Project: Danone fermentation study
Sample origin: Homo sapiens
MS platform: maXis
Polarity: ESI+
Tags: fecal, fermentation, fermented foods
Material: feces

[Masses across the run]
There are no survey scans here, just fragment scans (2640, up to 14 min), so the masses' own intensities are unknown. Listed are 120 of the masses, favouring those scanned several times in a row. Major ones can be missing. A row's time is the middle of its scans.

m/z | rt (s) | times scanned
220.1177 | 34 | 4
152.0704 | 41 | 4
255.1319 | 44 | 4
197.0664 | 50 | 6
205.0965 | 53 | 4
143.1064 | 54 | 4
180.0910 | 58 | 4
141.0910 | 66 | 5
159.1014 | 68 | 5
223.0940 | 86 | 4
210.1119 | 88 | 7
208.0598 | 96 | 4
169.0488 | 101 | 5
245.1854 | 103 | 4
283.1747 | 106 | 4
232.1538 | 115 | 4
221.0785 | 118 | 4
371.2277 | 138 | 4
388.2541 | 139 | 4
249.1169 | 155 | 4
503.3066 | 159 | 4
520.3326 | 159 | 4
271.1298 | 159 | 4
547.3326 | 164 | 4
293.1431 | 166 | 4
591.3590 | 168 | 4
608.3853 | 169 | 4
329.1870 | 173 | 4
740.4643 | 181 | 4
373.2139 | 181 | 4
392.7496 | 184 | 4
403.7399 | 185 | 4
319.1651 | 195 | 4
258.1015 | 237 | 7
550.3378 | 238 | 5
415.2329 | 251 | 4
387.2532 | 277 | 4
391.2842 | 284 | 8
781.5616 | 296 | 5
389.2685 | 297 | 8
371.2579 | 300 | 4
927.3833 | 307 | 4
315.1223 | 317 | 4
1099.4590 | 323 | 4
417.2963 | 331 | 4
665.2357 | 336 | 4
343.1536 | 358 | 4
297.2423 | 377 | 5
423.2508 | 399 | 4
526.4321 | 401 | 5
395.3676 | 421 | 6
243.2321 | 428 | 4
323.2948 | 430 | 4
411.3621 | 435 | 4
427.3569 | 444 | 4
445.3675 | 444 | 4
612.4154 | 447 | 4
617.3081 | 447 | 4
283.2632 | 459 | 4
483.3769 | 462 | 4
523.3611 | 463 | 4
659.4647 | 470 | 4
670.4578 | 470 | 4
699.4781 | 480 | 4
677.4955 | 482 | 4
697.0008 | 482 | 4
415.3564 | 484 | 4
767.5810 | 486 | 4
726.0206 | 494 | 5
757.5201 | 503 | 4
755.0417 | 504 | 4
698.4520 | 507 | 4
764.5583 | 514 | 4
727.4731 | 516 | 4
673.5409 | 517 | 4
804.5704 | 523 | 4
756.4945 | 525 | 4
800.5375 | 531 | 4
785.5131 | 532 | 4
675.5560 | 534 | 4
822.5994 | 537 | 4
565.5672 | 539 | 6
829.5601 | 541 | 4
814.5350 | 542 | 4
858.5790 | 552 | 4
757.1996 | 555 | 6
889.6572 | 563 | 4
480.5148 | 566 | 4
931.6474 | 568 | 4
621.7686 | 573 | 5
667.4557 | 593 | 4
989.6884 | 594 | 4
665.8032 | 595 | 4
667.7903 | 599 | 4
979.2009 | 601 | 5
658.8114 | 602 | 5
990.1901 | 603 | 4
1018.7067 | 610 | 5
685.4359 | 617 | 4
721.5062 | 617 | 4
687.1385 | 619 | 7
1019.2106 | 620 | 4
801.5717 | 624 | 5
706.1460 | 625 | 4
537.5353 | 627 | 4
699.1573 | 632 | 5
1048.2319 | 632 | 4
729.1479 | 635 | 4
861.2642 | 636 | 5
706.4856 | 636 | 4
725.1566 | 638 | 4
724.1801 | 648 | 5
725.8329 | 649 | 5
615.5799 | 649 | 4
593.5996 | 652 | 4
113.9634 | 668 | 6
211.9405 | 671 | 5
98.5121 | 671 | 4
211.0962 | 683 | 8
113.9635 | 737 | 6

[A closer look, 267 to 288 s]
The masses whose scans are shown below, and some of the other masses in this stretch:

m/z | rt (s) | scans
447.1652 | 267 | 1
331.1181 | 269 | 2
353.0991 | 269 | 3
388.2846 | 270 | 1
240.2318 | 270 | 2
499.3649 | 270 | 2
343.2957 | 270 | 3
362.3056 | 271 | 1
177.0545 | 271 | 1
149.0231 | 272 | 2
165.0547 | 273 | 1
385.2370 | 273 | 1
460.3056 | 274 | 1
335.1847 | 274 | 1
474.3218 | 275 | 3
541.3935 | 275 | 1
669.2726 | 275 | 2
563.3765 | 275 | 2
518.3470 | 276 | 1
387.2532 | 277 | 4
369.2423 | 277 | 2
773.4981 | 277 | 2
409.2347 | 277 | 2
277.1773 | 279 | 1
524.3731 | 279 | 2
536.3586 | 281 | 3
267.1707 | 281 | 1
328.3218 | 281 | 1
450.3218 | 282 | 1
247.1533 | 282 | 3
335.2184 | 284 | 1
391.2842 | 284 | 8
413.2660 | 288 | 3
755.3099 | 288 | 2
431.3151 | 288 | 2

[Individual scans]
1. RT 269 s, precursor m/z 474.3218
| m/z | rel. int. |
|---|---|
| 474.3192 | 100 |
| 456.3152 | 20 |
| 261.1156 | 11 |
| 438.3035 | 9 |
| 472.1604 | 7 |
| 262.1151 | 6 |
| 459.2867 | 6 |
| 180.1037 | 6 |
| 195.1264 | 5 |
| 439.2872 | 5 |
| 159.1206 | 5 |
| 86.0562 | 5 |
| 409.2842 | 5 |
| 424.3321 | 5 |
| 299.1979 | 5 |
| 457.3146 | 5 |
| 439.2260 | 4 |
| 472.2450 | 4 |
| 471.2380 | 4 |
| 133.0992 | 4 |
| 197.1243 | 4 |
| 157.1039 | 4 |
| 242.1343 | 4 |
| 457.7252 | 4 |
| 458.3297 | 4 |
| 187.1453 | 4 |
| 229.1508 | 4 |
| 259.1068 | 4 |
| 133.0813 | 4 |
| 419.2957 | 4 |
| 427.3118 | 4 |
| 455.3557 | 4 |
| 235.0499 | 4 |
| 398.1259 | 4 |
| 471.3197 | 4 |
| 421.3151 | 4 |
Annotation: Best ion formula, uncertain: C28H44NO5+.

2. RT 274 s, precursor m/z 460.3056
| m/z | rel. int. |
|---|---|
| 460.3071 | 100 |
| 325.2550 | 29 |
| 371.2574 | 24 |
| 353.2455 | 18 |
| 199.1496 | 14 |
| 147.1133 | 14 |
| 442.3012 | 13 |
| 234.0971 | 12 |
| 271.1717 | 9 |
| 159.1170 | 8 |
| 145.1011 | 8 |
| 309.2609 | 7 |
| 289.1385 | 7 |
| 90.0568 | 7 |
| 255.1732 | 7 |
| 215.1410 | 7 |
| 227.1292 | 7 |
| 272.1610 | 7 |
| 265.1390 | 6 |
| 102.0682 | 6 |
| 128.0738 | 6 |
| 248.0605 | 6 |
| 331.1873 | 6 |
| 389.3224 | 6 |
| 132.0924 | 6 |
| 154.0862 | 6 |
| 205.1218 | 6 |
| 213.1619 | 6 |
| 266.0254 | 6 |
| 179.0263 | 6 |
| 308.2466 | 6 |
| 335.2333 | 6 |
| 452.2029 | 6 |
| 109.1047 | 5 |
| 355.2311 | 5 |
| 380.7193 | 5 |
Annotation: Assigned product ions: 371.2574 C24H35O3+, 353.2455 C24H33O2+, 159.1170 C12H15+, 145.1011 C11H13+. Ion formula C27H42NO5+; adduct and structure open.

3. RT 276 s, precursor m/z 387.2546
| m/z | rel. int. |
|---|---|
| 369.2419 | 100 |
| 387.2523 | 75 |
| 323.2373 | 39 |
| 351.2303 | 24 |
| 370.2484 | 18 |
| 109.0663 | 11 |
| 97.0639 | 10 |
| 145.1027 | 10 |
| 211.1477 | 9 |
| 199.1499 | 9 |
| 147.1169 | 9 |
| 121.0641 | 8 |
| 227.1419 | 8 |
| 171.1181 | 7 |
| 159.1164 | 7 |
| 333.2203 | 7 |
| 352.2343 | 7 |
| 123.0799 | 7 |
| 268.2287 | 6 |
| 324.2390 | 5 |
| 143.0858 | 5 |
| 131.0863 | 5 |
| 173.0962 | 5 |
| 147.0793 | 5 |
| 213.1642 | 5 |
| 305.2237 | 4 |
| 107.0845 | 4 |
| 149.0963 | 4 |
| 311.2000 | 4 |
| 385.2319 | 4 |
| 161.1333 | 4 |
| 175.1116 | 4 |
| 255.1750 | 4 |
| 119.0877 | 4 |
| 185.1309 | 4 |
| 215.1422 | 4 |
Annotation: Peaks explained: 369.2419 C24H33O3+, 351.2303 C24H31O2+, 323.2373 C23H31O+. Ion formula C24H35O4+; adduct and structure open. Class: Steroids and steroid derivatives.

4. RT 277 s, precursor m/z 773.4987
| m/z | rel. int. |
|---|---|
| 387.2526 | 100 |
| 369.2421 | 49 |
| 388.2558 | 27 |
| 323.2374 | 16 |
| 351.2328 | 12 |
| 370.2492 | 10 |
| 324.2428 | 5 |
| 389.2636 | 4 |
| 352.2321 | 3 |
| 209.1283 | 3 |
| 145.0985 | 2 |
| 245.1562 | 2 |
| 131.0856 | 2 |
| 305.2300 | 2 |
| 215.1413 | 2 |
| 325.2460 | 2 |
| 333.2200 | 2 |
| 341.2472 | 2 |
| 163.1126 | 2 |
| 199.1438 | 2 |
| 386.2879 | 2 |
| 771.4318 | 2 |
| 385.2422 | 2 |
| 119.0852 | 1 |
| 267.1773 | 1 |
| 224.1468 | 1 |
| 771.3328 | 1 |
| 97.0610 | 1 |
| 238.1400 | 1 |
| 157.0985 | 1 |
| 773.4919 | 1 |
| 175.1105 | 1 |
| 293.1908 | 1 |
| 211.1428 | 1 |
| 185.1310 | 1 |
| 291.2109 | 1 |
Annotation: Peaks explained: 387.2526 C24H35O4+, 369.2421 C24H33O3+. Ion formula C48H69O8+; adduct and structure open. Class: Steroids and steroid derivatives.

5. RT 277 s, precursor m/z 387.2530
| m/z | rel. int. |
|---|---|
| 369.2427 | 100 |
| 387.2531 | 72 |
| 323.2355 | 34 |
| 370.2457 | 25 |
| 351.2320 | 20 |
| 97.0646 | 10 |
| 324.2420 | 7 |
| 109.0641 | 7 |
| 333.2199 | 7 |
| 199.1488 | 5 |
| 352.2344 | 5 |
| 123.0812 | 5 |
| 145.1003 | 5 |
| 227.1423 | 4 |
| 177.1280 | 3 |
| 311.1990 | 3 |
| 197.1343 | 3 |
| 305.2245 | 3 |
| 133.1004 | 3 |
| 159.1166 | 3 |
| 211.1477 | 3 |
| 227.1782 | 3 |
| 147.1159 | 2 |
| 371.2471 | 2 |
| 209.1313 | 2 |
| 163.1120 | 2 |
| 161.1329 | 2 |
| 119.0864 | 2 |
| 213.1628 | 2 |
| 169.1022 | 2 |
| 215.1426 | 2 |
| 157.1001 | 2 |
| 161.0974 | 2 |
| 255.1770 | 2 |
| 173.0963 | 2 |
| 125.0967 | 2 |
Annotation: Fragments: 369.2427 C24H33O3+, 351.2320 C24H31O2+, 323.2355 C23H31O+, 97.0646 C6H9O+. Ion formula C24H35O4+; adduct and structure open. Class: Steroids and steroid derivatives.

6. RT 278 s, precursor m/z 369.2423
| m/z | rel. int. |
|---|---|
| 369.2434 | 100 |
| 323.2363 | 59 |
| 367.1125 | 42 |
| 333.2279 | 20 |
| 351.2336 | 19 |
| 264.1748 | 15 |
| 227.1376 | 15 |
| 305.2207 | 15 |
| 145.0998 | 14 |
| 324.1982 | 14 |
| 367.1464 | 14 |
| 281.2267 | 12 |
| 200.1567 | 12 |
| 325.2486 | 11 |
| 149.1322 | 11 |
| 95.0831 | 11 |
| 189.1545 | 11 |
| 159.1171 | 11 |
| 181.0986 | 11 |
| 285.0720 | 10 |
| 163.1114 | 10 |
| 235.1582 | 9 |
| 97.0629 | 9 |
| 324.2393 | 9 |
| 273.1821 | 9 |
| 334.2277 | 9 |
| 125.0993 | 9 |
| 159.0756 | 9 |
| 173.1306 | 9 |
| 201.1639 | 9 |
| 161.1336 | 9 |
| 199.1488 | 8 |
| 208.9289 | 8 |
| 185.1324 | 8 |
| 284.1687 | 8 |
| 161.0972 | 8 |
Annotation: Losses from the precursor: CH2O2 to 323.2363. Peaks explained: 323.2363 C23H31O+, 281.2267 C21H29+. Ion formula C24H33O3+; adduct and structure open.

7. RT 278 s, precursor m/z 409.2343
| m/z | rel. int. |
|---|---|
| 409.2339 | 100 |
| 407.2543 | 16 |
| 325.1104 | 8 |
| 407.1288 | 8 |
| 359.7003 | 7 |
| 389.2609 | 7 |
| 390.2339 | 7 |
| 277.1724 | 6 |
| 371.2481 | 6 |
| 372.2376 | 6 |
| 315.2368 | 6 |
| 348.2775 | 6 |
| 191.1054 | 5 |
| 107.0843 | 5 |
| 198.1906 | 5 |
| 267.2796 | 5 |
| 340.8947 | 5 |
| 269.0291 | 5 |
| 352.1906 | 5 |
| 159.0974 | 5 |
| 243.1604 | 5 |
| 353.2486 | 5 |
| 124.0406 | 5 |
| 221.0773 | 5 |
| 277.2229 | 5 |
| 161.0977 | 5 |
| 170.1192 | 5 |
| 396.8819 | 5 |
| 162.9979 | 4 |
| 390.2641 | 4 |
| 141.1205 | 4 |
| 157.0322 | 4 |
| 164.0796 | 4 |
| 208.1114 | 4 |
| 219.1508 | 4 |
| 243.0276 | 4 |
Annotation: Best ion formula, uncertain: C24H34NaO4+. Another ion of the same compound would help confirm this.

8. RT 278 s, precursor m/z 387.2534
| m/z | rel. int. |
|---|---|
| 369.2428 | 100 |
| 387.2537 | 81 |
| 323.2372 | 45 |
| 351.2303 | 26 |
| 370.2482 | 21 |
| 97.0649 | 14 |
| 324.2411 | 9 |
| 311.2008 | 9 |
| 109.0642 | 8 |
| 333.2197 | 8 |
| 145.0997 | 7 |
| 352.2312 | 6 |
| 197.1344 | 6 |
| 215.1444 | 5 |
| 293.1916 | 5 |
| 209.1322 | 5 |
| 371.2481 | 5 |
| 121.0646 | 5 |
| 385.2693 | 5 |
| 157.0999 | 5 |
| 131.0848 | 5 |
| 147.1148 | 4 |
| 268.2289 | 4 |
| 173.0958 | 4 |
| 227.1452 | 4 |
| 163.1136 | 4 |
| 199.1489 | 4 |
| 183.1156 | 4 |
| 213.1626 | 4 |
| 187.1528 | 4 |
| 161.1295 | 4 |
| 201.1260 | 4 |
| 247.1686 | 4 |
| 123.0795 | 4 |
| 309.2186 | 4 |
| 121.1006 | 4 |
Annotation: Fragments: 369.2428 C24H33O3+, 351.2303 C24H31O2+, 323.2372 C23H31O+, 97.0649 C6H9O+. Ion formula C24H35O4+; adduct and structure open. Class: Steroids and steroid derivatives.

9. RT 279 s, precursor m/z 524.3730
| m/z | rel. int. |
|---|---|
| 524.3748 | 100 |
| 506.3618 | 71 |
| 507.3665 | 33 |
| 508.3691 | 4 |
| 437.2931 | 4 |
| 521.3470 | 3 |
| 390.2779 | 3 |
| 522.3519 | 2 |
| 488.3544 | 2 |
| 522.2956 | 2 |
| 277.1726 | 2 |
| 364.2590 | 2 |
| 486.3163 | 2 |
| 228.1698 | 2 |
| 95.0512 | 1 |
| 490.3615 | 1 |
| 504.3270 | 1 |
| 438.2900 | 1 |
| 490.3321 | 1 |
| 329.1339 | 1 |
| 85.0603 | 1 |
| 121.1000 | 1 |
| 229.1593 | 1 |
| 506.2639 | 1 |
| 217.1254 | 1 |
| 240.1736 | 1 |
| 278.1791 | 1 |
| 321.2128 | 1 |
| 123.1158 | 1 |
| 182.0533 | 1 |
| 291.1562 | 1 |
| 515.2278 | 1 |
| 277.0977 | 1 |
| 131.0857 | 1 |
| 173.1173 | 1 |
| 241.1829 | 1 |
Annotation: Losses from the precursor: H2O to 506.3618. Best ion formula, uncertain: C33H50NO4+. This scan alone may not settle the call.

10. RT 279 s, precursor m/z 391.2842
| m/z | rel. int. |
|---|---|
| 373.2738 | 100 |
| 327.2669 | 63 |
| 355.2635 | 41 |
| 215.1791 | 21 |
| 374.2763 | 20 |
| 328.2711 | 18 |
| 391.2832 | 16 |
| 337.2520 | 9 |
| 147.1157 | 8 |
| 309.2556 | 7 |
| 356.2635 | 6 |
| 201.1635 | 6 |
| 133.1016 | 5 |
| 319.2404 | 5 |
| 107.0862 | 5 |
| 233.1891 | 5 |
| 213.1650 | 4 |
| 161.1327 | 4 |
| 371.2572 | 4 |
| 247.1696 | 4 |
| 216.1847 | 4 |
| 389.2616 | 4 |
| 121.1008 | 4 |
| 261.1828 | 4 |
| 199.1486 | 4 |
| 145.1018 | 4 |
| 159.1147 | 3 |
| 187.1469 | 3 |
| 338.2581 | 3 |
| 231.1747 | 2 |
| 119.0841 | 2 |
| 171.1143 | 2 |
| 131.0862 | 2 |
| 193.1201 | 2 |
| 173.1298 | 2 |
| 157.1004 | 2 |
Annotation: Neutral losses: H2O (water) to 373.2738. Level 3: C24H38O4 | [M+H]+ | 12-Ketolithocholic acid or isomer | CC(CCC(=O)O)C1CCC2C3CCC4CC(O)CCC4(C)C3CC(=O)C12C. Class: Lipids and lipid-like molecules / Steroids and steroid derivatives.

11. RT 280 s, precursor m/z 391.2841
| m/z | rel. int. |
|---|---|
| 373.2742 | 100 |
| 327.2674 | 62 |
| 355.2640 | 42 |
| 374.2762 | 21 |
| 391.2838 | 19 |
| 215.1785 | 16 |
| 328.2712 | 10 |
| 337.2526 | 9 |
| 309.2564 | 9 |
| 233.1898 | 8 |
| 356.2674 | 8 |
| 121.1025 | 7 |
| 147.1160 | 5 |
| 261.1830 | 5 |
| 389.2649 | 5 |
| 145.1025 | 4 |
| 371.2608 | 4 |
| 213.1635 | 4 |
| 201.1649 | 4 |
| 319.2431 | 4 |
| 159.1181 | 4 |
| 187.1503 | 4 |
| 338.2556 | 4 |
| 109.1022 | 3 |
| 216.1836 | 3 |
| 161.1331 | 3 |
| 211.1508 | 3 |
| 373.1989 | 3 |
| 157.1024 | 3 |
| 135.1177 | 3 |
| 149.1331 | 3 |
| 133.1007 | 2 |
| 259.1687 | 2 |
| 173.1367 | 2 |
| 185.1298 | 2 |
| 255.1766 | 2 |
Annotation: Peaks explained: 373.2742 C24H37O3+, 327.2674 C23H35O+. C24H38O4, [M+H]+: 12-Ketolithocholic acid or an isomer (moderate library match). CC(CCC(=O)O)C1CCC2C3CCC4CC(O)CCC4(C)C3CC(=O)C12C. Class: Lipids and lipid-like molecules > Steroids and steroid derivatives.

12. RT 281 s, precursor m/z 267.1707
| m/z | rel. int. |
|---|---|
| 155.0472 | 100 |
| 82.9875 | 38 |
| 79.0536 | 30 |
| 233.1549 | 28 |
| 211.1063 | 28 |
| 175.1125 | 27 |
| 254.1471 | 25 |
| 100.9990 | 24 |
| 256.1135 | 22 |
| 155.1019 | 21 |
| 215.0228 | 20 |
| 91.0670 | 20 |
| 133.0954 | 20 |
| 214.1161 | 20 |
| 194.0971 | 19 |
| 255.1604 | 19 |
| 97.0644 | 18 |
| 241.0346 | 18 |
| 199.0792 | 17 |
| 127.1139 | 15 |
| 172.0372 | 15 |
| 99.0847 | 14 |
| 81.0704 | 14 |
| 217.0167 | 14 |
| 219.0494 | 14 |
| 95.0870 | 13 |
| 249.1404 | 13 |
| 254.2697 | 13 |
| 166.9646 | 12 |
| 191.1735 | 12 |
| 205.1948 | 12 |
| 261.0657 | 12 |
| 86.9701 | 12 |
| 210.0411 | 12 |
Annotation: Best ion formula, uncertain: C12H28O4P+. This scan alone may not settle the call. Some main peaks are unassigned, so the spectrum may be mixed.

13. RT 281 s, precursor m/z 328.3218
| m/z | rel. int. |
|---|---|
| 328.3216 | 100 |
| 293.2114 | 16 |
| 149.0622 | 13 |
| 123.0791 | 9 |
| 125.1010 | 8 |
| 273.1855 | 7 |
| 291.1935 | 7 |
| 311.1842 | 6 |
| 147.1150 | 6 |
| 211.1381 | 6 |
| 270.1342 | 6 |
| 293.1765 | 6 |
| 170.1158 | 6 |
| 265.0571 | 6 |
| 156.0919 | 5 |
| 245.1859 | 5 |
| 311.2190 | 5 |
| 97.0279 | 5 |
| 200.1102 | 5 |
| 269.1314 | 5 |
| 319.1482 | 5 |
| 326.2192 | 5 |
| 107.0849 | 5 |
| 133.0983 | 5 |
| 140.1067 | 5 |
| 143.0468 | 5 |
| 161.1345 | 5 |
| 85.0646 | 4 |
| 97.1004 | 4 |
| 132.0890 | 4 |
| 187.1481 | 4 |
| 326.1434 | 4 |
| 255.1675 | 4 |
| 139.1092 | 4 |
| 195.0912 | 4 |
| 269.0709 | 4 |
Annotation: Best ion formula, uncertain: C20H42NO2+. This scan alone may not settle the call.

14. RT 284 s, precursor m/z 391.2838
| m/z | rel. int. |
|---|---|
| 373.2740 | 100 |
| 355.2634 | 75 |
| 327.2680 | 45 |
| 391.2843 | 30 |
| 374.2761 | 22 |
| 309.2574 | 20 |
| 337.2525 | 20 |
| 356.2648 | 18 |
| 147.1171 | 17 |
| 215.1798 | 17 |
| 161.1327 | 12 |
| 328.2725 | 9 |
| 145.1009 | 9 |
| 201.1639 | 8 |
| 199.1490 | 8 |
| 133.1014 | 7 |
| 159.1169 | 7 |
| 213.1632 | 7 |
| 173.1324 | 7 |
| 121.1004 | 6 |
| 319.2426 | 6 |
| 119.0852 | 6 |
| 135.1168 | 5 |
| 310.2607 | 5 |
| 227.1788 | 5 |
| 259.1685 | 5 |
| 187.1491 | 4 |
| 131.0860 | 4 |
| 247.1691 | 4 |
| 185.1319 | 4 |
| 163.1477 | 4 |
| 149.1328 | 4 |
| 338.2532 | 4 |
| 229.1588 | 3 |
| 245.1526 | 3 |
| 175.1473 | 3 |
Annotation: Fragment formulas: 373.2740 C24H37O3+, 355.2634 C24H35O2+, 337.2525 C24H33O+, 327.2680 C23H35O+, 309.2574 C23H33+, 147.1171 C11H15+. [M+H]+ of 12-Ketolithocholic acid (C24H38O4); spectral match. CC(CCC(=O)O)C1CCC2C3CCC4CC(O)CCC4(C)C3CC(=O)C12C. Belongs to Steroids and steroid derivatives.

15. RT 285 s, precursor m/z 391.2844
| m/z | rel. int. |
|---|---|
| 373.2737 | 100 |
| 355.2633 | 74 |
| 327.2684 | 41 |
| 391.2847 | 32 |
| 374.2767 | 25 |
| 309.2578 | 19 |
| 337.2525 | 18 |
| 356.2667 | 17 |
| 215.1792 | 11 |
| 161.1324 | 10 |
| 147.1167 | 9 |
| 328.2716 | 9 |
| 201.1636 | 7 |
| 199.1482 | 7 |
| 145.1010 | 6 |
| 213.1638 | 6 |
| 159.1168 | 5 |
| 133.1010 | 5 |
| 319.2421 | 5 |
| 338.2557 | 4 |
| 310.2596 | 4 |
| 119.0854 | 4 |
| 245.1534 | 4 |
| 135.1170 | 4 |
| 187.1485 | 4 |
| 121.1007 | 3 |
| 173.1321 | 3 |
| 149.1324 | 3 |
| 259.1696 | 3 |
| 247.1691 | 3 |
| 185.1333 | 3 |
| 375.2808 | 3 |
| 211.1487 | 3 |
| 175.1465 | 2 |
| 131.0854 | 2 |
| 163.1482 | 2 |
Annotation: Assigned ions: 373.2737 C24H37O3+, 355.2633 C24H35O2+, 327.2684 C23H35O+, 309.2578 C23H33+. Level 3: C24H38O4 | [M+H]+ | 12-Ketolithocholic acid or isomer | CC(CCC(=O)O)C1CCC2C3CCC4CC(O)CCC4(C)C3CC(=O)C12C. Belongs to Lipids and lipid-like molecules > Steroids and steroid derivatives.

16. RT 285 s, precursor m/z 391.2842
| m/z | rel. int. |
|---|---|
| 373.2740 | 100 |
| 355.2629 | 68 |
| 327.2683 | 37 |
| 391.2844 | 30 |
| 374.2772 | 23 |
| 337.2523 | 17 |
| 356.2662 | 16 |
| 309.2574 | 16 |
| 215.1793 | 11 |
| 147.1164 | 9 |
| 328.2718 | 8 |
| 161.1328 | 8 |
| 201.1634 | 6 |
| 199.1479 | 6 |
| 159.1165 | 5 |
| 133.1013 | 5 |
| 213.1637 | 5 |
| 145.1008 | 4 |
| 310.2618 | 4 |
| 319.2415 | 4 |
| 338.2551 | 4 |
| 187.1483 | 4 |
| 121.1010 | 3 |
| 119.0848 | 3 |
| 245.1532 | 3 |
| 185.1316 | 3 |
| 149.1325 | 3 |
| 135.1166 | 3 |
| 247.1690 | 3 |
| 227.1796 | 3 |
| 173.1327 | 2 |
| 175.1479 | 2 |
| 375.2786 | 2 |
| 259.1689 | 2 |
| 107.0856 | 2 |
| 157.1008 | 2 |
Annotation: Assigned ions: 373.2740 C24H37O3+, 355.2629 C24H35O2+, 327.2683 C23H35O+. Formula C24H38O4, ion [M+H]+. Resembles 12-Ketolithocholic acid (CC(CCC(=O)O)C1CCC2C3CCC4CC(O)CCC4(C)C3CC(=O)C12C) but not peak for peak; possibly an isomer. Class: Lipids and lipid-like molecules / Steroids and steroid derivatives.

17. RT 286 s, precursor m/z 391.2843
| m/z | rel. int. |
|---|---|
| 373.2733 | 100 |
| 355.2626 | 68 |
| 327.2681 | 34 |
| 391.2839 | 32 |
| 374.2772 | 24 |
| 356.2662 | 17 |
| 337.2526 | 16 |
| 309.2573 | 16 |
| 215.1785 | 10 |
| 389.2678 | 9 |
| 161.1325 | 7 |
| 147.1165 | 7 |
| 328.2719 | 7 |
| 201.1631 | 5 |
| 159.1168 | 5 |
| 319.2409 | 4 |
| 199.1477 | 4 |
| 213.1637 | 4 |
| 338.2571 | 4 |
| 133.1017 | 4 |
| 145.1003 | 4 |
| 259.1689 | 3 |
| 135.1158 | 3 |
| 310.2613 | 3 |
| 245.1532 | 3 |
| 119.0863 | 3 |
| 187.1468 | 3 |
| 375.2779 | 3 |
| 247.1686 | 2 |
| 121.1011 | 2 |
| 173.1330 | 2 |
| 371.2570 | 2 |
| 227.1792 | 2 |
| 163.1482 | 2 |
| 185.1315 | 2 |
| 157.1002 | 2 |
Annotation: Peaks explained: 373.2733 C24H37O3+, 355.2626 C24H35O2+. Ion formula C24H39O4+; adduct and structure open. Class: Steroids and steroid derivatives.

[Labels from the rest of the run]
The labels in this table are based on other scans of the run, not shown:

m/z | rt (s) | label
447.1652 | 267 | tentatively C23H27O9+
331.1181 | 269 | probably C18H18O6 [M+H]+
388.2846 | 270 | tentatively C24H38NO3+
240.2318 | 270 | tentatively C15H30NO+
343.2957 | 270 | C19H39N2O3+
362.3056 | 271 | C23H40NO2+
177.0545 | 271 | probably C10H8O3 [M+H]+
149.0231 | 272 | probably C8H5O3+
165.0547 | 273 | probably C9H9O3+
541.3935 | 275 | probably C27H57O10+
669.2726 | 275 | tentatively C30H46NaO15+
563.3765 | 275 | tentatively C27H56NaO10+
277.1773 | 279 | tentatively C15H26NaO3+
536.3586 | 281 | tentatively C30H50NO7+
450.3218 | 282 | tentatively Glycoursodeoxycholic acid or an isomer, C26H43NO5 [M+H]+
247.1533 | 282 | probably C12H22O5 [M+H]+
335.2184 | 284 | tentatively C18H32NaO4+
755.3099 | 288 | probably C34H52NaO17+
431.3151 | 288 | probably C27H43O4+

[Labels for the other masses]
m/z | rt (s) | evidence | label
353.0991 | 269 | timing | probably [M+Na]+ of the molecule that gives 331.1181 (C18H18O6)
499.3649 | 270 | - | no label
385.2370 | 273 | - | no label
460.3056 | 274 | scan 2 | probably C27H42NO5+
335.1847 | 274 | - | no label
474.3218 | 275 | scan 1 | tentatively C28H44NO5+
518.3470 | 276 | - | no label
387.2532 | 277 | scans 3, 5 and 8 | C24H35O4+
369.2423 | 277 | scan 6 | probably C24H33O3+
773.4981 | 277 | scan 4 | C48H69O8+
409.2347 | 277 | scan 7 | tentatively C24H34NaO4+
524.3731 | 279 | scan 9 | tentatively C33H50NO4+
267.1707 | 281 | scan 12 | tentatively C12H28O4P+ (the spectrum may be mixed)
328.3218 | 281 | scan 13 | tentatively C20H42NO2+
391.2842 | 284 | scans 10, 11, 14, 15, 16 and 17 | putatively 12-Ketolithocholic acid, C24H38O4 [M+H]+
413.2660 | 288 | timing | probably [M+Na]+ of the molecule that gives 391.2842 (putatively 12-Ketolithocholic acid)

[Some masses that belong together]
- At 269 s, 2 masses probably come from one molecule, C18H18O6: 331.1181 [M+H]+ and 353.0991 [M+Na]+.
- At 284 s, 2 masses probably come from one molecule, putatively 12-Ketolithocholic acid (C24H38O4): 391.2842 [M+H]+ and 413.2660 [M+Na]+.